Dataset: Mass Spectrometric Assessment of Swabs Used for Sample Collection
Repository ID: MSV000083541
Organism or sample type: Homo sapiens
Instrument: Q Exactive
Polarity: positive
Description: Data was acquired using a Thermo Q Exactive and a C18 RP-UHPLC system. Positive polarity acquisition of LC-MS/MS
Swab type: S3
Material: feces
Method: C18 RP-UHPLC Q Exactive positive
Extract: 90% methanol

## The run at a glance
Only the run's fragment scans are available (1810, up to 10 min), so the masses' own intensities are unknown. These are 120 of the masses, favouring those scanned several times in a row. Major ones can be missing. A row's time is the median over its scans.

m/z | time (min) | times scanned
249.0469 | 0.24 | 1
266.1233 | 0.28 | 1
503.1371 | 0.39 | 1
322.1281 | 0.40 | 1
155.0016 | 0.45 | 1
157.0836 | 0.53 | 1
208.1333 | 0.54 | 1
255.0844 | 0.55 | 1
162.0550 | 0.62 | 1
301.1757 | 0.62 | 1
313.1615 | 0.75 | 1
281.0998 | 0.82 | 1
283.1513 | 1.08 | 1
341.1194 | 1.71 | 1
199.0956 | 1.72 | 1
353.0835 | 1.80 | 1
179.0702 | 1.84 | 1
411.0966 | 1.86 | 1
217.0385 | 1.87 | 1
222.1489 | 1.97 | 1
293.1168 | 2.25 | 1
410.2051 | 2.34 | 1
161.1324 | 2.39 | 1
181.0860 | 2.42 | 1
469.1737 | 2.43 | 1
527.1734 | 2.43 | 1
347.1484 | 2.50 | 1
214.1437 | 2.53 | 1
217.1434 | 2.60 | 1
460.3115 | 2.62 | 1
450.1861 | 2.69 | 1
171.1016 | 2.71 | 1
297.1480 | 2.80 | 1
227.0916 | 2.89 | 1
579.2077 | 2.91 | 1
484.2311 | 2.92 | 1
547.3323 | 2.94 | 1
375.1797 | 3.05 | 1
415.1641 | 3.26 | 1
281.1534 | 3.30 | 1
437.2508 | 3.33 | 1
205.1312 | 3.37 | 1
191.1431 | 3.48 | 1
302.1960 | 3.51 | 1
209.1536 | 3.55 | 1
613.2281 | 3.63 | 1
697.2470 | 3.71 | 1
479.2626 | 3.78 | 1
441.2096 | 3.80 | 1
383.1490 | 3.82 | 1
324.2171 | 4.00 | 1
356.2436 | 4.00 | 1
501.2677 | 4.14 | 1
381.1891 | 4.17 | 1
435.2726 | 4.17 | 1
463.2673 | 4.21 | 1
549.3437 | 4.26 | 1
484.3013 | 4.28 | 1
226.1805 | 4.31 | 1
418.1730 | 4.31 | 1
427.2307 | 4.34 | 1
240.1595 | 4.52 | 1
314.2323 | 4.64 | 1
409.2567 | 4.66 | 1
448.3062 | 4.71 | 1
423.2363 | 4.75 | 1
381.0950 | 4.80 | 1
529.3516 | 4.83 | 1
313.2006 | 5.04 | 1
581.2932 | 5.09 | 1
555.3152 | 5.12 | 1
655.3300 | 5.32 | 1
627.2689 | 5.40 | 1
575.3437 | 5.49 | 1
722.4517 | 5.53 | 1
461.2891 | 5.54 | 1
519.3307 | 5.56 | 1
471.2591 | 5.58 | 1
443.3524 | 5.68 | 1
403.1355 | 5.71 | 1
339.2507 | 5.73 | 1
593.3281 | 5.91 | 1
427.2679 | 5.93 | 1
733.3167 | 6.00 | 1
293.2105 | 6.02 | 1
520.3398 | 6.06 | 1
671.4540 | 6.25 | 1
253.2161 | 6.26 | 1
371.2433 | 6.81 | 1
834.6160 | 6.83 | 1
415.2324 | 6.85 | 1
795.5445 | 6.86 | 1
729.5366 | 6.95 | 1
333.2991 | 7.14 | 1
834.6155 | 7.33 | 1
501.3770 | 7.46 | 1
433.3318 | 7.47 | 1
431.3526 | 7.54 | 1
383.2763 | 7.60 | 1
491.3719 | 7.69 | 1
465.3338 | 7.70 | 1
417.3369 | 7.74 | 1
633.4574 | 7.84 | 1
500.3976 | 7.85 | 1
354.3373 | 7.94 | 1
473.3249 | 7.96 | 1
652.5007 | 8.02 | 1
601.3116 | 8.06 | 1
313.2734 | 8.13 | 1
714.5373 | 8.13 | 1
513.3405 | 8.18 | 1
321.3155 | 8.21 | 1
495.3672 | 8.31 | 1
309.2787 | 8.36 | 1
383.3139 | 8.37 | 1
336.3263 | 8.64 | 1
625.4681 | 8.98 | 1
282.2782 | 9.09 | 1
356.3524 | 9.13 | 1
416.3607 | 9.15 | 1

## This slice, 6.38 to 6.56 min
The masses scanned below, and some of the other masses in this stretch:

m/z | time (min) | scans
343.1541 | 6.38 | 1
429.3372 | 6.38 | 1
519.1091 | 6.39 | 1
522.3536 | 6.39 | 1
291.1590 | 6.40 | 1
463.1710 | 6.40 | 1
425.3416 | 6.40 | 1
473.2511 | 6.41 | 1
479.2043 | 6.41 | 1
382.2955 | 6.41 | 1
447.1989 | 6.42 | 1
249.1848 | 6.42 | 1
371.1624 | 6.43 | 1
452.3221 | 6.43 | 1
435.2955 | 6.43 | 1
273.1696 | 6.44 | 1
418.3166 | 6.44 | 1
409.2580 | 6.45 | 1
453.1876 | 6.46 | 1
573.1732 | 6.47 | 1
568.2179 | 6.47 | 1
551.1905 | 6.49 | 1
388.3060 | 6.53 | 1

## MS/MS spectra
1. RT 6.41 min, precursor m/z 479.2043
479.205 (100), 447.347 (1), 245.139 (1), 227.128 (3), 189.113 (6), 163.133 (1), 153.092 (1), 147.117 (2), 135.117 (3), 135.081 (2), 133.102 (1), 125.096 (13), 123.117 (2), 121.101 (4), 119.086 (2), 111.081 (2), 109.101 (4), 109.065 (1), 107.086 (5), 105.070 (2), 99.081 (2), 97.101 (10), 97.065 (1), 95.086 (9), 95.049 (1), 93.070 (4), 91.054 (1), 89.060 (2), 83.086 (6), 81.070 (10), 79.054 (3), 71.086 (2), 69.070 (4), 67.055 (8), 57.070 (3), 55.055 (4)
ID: Best ion formula, uncertain: C26H32NaO7+. Another ion of the same compound would help confirm this. Estimated probability 0.72.
Peak formulas, by exact mass:
  55.055 C4H7+
  57.070 C4H9+
  67.055 C5H7+
  69.070 C5H9+
  71.086 C5H11+
  79.054 C6H7+
  81.070 C6H9+
  83.086 C6H11+
  91.054 C7H7+
  93.070 C7H9+
  95.049 C6H7O+
  95.086 C7H11+
  97.065 C6H9O+
  97.101 C7H13+
  99.081 C6H11O+
  105.070 C8H9+
  107.086 C8H11+
  109.065 C7H9O+
  109.101 C8H13+
  111.081 C7H11O+
  119.086 C9H11+
  123.117 C9H15+
  135.081 C9H11O+
  135.117 C10H15+
  147.117 C11H15+
  153.092 C9H13O2+
  163.133 C8H19O3+
  189.113 C9H17O4+
  227.128 C12H19O4+
  245.139 C12H21O5+
  479.205 C26H32NaO7+ precursor

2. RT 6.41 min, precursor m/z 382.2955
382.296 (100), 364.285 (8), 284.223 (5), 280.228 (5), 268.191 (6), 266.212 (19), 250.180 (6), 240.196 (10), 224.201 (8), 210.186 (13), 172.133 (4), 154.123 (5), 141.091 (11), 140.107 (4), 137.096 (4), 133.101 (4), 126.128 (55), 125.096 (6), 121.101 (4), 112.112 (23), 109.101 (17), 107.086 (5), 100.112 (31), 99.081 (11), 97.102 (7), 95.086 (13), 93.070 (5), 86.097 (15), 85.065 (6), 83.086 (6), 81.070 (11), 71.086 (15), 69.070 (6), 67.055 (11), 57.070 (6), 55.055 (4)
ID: Ion formula C22H40NO4+; adduct and structure open. Estimated probability 0.98.
Peak formulas, by exact mass:
  55.055 C4H7+
  57.070 C4H9+
  67.055 C5H7+
  69.070 C5H9+
  71.086 C5H11+
  81.070 C6H9+
  83.086 C6H11+
  85.065 C5H9O+
  86.097 C5H12N+
  93.070 C7H9+
  95.086 C7H11+
  97.102 C7H13+
  99.081 C6H11O+
  100.112 C6H14N+
  107.086 C8H11+
  109.101 C8H13+
  112.112 C7H14N+
  126.128 C8H16N+
  137.096 C9H13O+
  140.107 C8H14NO+
  141.091 C8H13O2+
  154.123 C9H16NO+
  172.133 C9H18NO2+
  210.186 C13H24NO+
  224.201 C14H26NO+
  240.196 C14H26NO2+
  250.180 C15H24NO2+
  266.212 C16H28NO2+
  268.191 C15H26NO3+
  280.228 C17H30NO2+
  284.223 C16H30NO3+ (loss of C6H10O)
  364.285 C22H38NO3+ (loss of H2O)
  382.296 C22H40NO4+ precursor

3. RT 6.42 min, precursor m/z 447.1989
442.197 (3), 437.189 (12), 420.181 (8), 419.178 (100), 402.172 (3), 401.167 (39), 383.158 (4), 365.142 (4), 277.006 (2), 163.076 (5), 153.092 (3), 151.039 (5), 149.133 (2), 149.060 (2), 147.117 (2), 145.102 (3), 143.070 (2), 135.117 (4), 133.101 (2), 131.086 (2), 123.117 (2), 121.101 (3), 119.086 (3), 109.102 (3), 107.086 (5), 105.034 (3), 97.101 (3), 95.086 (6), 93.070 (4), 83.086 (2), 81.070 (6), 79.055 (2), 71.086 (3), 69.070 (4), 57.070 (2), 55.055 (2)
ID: By mass alone: 95.086 C7H11+, 81.070 C6H9+. No confident formula. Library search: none.

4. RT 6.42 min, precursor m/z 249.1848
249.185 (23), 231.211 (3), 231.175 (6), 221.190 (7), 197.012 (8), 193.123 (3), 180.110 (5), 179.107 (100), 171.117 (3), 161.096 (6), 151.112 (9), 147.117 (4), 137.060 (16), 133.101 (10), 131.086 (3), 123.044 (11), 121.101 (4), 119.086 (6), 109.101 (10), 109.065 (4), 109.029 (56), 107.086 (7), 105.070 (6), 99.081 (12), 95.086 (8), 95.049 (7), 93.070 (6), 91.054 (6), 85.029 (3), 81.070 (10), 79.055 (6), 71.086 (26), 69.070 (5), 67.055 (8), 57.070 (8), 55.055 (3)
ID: Ion formula C16H25O2+; adduct and structure open. Estimated probability 0.99.
Peak formulas, by exact mass:
  57.070 C4H9+
  67.055 C5H7+
  69.070 C5H9+
  71.086 C5H11+
  79.055 C6H7+
  81.070 C6H9+
  91.054 C7H7+
  93.070 C7H9+
  95.049 C6H7O+
  95.086 C7H11+
  99.081 C6H11O+
  105.070 C8H9+
  107.086 C8H11+
  109.029 C6H5O2+
  109.101 C8H13+
  119.086 C9H11+
  123.044 C7H7O2+
  137.060 C8H9O2+
  151.112 C10H15O+ (loss of C6H10O)
  161.096 C11H13O+ (loss of C5H12O)
  179.107 C11H15O2+ (loss of C5H10)
  221.190 C15H25O+ (loss of CO)
  231.175 C16H23O+ (loss of H2O)
  249.185 C16H25O2+ precursor

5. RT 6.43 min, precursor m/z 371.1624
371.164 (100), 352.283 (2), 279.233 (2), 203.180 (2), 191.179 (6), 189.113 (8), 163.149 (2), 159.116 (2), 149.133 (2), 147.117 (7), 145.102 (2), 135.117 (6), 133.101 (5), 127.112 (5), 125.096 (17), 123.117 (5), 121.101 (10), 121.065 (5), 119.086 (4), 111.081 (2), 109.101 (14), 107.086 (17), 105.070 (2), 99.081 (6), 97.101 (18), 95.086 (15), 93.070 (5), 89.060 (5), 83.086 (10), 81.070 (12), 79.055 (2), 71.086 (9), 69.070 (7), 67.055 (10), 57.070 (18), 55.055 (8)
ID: Best ion formula, uncertain: C20H28KO4+. Estimated probability 0.57.
Peak formulas, by exact mass:
  55.055 C4H7+
  57.070 C4H9+
  67.055 C5H7+
  69.070 C5H9+
  71.086 C5H11+
  79.055 C6H7+
  81.070 C6H9+
  83.086 C6H11+
  93.070 C7H9+
  95.086 C7H11+
  97.101 C7H13+
  99.081 C6H11O+
  105.070 C8H9+
  107.086 C8H11+
  109.101 C8H13+
  111.081 C7H11O+
  119.086 C9H11+
  121.065 C8H9O+
  123.117 C9H15+
  127.112 C8H15O+
  135.117 C10H15+
  145.102 C11H13+
  147.117 C11H15+
  149.133 C11H17+
  159.116 C12H15+
  163.149 C12H19+
  189.113 C9H17O4+
  191.179 C14H23+
  203.180 C15H23+
  371.164 C20H28KO4+ precursor

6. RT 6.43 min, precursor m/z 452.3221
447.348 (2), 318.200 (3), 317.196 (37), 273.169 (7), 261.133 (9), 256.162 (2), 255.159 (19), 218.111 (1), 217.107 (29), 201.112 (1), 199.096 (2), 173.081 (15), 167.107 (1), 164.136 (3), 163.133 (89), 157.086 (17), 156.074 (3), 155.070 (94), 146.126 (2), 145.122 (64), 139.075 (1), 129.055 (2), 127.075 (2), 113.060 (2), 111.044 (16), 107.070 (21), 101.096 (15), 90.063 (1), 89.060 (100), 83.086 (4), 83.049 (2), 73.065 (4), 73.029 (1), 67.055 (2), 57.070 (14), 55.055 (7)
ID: [M+NH4]+ of C22H42O8, probably Bis[2-(2-butoxyethoxy)ethyl] hexandioate, CCCCOCCOCCOC(=O)CCCCC(=O)OCCOCCOCCCC. Estimated probability 0.71.
Candidates for C22H42O8 [M+NH4]+, with the chance of each:
  Bis[2-(2-butoxyethoxy)ethyl] hexandioate, CCCCOCCOCCOC(=O)CCCCC(=O)OCCOCCOCCCC, p=0.71
  bis[2-(2-butoxyethoxy)ethyl] 2-propylpropanedioate, CCCCOCCOCCOC(=O)C(CCC)C(=O)OCCOCCOCCCC, p=0.03
  other, p=0.26
Peak formulas, by exact mass:
  55.055 C4H7+
  57.070 C4H9+ (piece *CCCC)
  83.086 C6H11+
  89.060 C4H9O2+
  101.096 C6H13O+ (piece *CCOCCCC)
  107.070 C4H11O3+
  111.044 C6H7O2+
  145.122 C8H17O2+ (piece *CCOCCOCCCC)
  155.070 C8H11O3+
  157.086 C8H13O3+
  163.133 C8H19O3+ (piece *OCCOCCOCCCC)
  173.081 C8H13O4+
  217.107 C10H17O5+

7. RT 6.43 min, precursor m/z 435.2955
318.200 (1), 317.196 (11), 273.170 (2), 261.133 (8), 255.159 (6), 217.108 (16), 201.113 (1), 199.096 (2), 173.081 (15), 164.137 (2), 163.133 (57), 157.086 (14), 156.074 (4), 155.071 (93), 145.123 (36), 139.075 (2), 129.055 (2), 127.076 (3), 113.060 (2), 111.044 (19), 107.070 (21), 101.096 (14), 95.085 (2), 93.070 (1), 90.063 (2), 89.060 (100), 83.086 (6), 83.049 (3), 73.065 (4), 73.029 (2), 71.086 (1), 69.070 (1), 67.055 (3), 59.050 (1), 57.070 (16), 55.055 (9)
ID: Elutes with scan 6, and the two masses fit one molecule, C22H42O8, as [M+NH4]+ there and [M+H]+ here. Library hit: Bis[2-(2-butoxyethoxy)ethyl] hexandioate; C22H42O8; [M+H]+; CCCCOCCOCCOC(=O)CCCCC(=O)OCCOCCOCCCC.
Peak formulas, by exact mass:
  55.055 C4H7+
  57.070 C4H9+ (piece *CCCC)
  59.050 C3H7O+
  67.055 C5H7+
  73.029 C3H5O2+
  73.065 C4H9O+ (piece *OCCCC)
  83.049 C5H7O+
  83.086 C6H11+
  89.060 C4H9O2+
  101.096 C6H13O+ (piece *CCOCCCC)
  107.070 C4H11O3+
  111.044 C6H7O2+
  113.060 C6H9O2+
  127.076 C7H11O2+
  129.055 C6H9O3+
  139.075 C8H11O2+
  145.123 C8H17O2+ (piece *CCOCCOCCCC)
  155.071 C8H11O3+
  157.086 C8H13O3+
  163.133 C8H19O3+ (piece *OCCOCCOCCCC)
  173.081 C8H13O4+
  199.096 C10H15O4+
  201.113 C10H17O4+
  217.108 C10H17O5+
  261.133 C12H21O6+
  273.170 C14H25O5+ (piece *C(=O)CCCCC(=O)OCCOCCOCCCC)
  317.196 C16H29O6+ (piece *CCOC(=O)CCCCC(=O)OCCOCCOCCCC)

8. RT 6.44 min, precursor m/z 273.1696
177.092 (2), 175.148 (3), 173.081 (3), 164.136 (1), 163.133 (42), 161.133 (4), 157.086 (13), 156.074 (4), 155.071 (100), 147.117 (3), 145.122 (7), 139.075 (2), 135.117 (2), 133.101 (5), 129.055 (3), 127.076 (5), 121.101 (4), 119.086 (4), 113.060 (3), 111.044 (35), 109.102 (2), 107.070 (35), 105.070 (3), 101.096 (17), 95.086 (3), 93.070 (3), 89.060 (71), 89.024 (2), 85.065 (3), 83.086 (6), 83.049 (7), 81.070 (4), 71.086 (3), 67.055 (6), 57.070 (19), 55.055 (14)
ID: Best ion formula, uncertain: C14H25O5+. Estimated probability 0.83.
Candidates for C14H26O6 [M+H-H2O]+, with the chance of each:
  6-[2-(2-butoxyethoxy)ethoxy]-6-oxohexanoic acid, CCCCOCCOCCOC(=O)CCCCC(=O)O, p=0.14
  other, p=0.86
Peak formulas, by exact mass:
  55.055 C4H7+
  57.070 C4H9+
  67.055 C5H7+
  83.049 C5H7O+
  83.086 C6H11+
  89.060 C4H9O2+
  101.096 C6H13O+
  107.070 C4H11O3+
  111.044 C6H7O2+
  127.076 C7H11O2+
  145.122 C8H17O2+
  155.071 C8H11O3+
  157.086 C8H13O3+
  161.133 C12H17+
  163.133 C8H19O3+

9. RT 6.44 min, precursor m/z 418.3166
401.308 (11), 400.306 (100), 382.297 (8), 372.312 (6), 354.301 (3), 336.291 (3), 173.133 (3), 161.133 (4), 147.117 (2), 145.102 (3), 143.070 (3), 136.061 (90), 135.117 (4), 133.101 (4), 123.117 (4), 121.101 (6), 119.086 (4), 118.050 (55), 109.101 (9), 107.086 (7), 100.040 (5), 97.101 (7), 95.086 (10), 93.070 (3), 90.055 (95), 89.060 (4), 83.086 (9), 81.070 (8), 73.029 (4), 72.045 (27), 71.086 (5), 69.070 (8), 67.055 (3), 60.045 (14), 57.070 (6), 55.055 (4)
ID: C22H44NO6+; most likely C22H43NO6 as [M+H]+. No structure assigned. Estimated probability 0.98.
Peak formulas, by exact mass:
  57.070 C4H9+
  60.045 C2H6NO+
  69.070 C5H9+
  71.086 C5H11+
  72.045 C3H6NO+
  81.070 C6H9+
  83.086 C6H11+
  90.055 C3H8NO2+
  95.086 C7H11+
  97.101 C7H13+
  100.040 C4H6NO2+
  107.086 C8H11+
  109.101 C8H13+
  118.050 C4H8NO3+
  135.117 C10H15+
  136.061 C4H10NO4+
  372.312 C21H42NO4+ (loss of CH2O2)
  382.297 C22H40NO4+ (loss of 2 H2O)
  400.306 C22H42NO5+ (loss of H2O)

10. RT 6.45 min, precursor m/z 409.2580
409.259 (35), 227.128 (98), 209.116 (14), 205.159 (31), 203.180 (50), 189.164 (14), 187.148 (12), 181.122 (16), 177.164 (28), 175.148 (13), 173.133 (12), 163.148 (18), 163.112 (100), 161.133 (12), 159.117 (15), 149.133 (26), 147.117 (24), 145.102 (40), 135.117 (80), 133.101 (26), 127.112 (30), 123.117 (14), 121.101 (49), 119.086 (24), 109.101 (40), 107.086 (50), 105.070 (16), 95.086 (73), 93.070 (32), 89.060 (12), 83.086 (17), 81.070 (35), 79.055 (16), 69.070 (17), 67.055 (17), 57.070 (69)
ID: Candidate ion formulas, none certain: C23H37O6+, score 0.87. Under C23H37O6+: peaks explained: 227.128 C12H19O4+, 205.159 C14H21O+, 203.180 C15H23+, 189.164 C14H21+, 187.148 C14H19+, 181.122 C11H17O2+, 177.164 C13H21+, 175.148 C13H19+, 173.133 C13H17+, 163.148 C12H19+, 163.112 C11H15O+, 161.133 C12H17+, 159.117 C12H15+, 149.133 C11H17+, 147.117 C11H15+, 145.102 C11H13+, 135.117 C10H15+, 127.112 C8H15O+, 123.117 C9H15+, 119.086 C9H11+, 109.101 C8H13+, 107.086 C8H11+, 105.070 C8H9+, 95.086 C7H11+, 93.070 C7H9+, 83.086 C6H11+, 81.070 C6H9+, 79.055 C6H7+, 69.070 C5H9+, 67.055 C5H7+, 57.070 C4H9+. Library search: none.

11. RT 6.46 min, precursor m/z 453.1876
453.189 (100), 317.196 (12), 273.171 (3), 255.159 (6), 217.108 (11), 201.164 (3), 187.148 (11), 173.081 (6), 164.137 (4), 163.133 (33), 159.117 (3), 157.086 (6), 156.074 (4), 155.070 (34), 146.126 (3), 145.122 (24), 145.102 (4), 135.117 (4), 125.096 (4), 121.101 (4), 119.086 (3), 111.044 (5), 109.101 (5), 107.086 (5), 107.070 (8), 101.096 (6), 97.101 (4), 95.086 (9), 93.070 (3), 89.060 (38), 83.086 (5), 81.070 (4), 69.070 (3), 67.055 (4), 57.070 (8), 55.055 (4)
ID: Best ion formula, uncertain: C24H30NaO7+. Another ion of the same compound would help confirm this. Estimated probability 0.54.
Peak formulas, by exact mass:
  55.055 C4H7+
  57.070 C4H9+
  67.055 C5H7+
  69.070 C5H9+
  81.070 C6H9+
  83.086 C6H11+
  93.070 C7H9+
  95.086 C7H11+
  97.101 C7H13+
  101.096 C6H13O+
  107.070 C4H11O3+
  107.086 C8H11+
  109.101 C8H13+
  111.044 C6H7O2+
  119.086 C9H11+
  135.117 C10H15+
  145.102 C11H13+
  145.122 C8H17O2+
  155.070 C8H11O3+
  157.086 C8H13O3+
  159.117 C12H15+
  163.133 C8H19O3+
  173.081 C8H13O4+
  187.148 C14H19+
  201.164 C15H21+
  217.108 C10H17O5+
  255.159 C14H23O4+
  273.171 C14H25O5+
  453.189 C24H30NaO7+ precursor

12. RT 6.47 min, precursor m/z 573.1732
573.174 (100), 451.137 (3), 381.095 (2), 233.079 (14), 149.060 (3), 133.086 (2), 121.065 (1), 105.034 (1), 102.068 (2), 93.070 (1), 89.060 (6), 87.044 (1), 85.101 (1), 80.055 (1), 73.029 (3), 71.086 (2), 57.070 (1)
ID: C30H30NaO10+; most likely C30H30O10 as [M+Na]+. No structure assigned. Another ion of the same compound would help confirm this. Estimated probability 0.92.
Peak formulas, by exact mass:
  57.070 C4H9+
  71.086 C5H11+
  73.029 C3H5O2+
  85.101 C6H13+
  87.044 C4H7O2+
  89.060 C4H9O2+
  93.070 C7H9+
  105.034 C7H5O+
  121.065 C8H9O+
  149.060 C9H9O2+
  233.079 C11H14NaO4+
  381.095 C19H18NaO7+
  451.137 C23H24NaO8+
  573.174 C30H30NaO10+ precursor

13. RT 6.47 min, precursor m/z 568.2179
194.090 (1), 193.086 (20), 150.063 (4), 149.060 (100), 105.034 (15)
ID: Comes out with scan 12, and together they fit one molecule, C30H30O10, as [M+Na]+ there and [M+NH4]+ here. That would make the ion C30H34NO10+.
Candidates for C30H30O10 [M+NH4]+, with the chance of each:
  O=C(OCCOCCOC(=O)c1ccccc1C(=O)OCCOCCOC(=O)c1ccccc1)c1ccccc1 (in silico), p=0.19
  other, p=0.81
Peak formulas, by exact mass:
  105.034 C7H5O+
  149.060 C9H9O2+
  193.086 C11H13O3+

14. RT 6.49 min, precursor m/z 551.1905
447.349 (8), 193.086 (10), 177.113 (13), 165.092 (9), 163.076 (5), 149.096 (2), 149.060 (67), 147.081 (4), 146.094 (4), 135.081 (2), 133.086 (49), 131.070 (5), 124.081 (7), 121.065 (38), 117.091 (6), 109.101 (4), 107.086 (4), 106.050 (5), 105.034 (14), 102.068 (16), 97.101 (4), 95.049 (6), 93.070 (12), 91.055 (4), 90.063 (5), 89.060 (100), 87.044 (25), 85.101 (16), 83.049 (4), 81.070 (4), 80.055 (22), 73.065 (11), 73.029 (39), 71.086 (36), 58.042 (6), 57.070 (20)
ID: Comes out with scan 12, and together they fit one molecule, C30H30O10, as [M+Na]+ there and [M+H]+ here. The ion is then C30H31O10+.
Peak formulas, by exact mass:
  57.070 C4H9+
  71.086 C5H11+
  73.029 C3H5O2+
  73.065 C4H9O+
  81.070 C6H9+
  83.049 C5H7O+
  85.101 C6H13+
  87.044 C4H7O2+
  89.060 C4H9O2+
  91.055 C7H7+
  93.070 C7H9+
  95.049 C6H7O+
  105.034 C7H5O+
  107.086 C8H11+
  117.091 C6H13O2+
  121.065 C8H9O+
  131.070 C6H11O3+
  147.081 C10H11O+
  149.060 C9H9O2+
  163.076 C10H11O2+
  165.092 C10H13O2+
  177.113 C8H17O4+
  193.086 C11H13O3+

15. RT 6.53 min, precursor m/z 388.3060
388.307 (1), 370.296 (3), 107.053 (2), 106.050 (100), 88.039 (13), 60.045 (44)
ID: C21H42NO5+; most likely C21H41NO5 as [M+H]+. No structure assigned. Estimated probability 0.98. Class: Carboxylic acids and derivatives.
Candidates for C21H41NO5 [M+H]+, with the chance of each:
  CCCCCCC(O)CCCCCCCCCCC(=O)NC(CO)C(=O)O (in silico), p=0.15
  CCCCCCCCCCCCCCCC(O)CC(=O)NC(CO)C(=O)O (in silico), p=0.05
  Mycestericin F, CCCCCCC(=O)CCCCCCCCCCC(O)C(N)(CO)C(=O)O, p=0.03
  other, p=0.77
Peak formulas, by exact mass:
  60.045 C2H6NO+
  88.039 C3H6NO2+
  106.050 C3H8NO3+
  388.307 C21H42NO5+ precursor

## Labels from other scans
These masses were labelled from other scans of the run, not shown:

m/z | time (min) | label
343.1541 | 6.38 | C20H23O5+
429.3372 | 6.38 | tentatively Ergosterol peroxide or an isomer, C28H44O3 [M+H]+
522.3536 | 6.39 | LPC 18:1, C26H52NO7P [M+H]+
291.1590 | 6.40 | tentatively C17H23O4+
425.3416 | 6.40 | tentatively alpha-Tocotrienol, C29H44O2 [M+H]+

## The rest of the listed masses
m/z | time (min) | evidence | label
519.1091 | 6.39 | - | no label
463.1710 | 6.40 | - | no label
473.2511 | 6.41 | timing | probably [M+K]+ of the molecule that gives 435.2955 (putatively Bis[2-(2-butoxyethoxy)ethyl] hexandioate), usually a lab contaminant
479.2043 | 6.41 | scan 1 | tentatively C26H32NaO7+
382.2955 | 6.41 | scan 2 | C22H40NO4+
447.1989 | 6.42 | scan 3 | no label
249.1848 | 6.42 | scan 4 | C16H25O2+
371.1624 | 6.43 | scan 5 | tentatively C20H28KO4+
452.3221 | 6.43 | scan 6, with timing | probably [M+NH4]+ of the molecule that gives 435.2955 (putatively Bis[2-(2-butoxyethoxy)ethyl] hexandioate), usually a lab contaminant
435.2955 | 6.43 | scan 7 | putatively Bis[2-(2-butoxyethoxy)ethyl] hexandioate, C22H42O8 [M+H]+, usually a lab contaminant
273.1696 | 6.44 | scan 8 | tentatively C14H25O5+
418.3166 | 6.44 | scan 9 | probably C22H43NO6 [M+H]+
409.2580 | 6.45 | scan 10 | no label
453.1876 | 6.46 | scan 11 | tentatively C24H30NaO7+
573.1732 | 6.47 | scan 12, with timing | probably [M+Na]+ of the molecule that gives 568.2179 (C30H30O10)
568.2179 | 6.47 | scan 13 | probably C30H30O10 [M+NH4]+
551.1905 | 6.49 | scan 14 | probably C30H31O10+
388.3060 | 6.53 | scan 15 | probably C21H41NO5 [M+H]+

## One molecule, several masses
- At 6.43 min, 3 masses probably come from one molecule, putatively Bis[2-(2-butoxyethoxy)ethyl] hexandioate (C22H42O8), usually a lab contaminant: 435.2955 [M+H]+, 452.3221 [M+NH4]+ and 473.2511 [M+K]+.
- At 6.47 min, 2 masses probably come from one molecule, C30H30O10: 568.2179 [M+NH4]+ and 573.1732 [M+Na]+.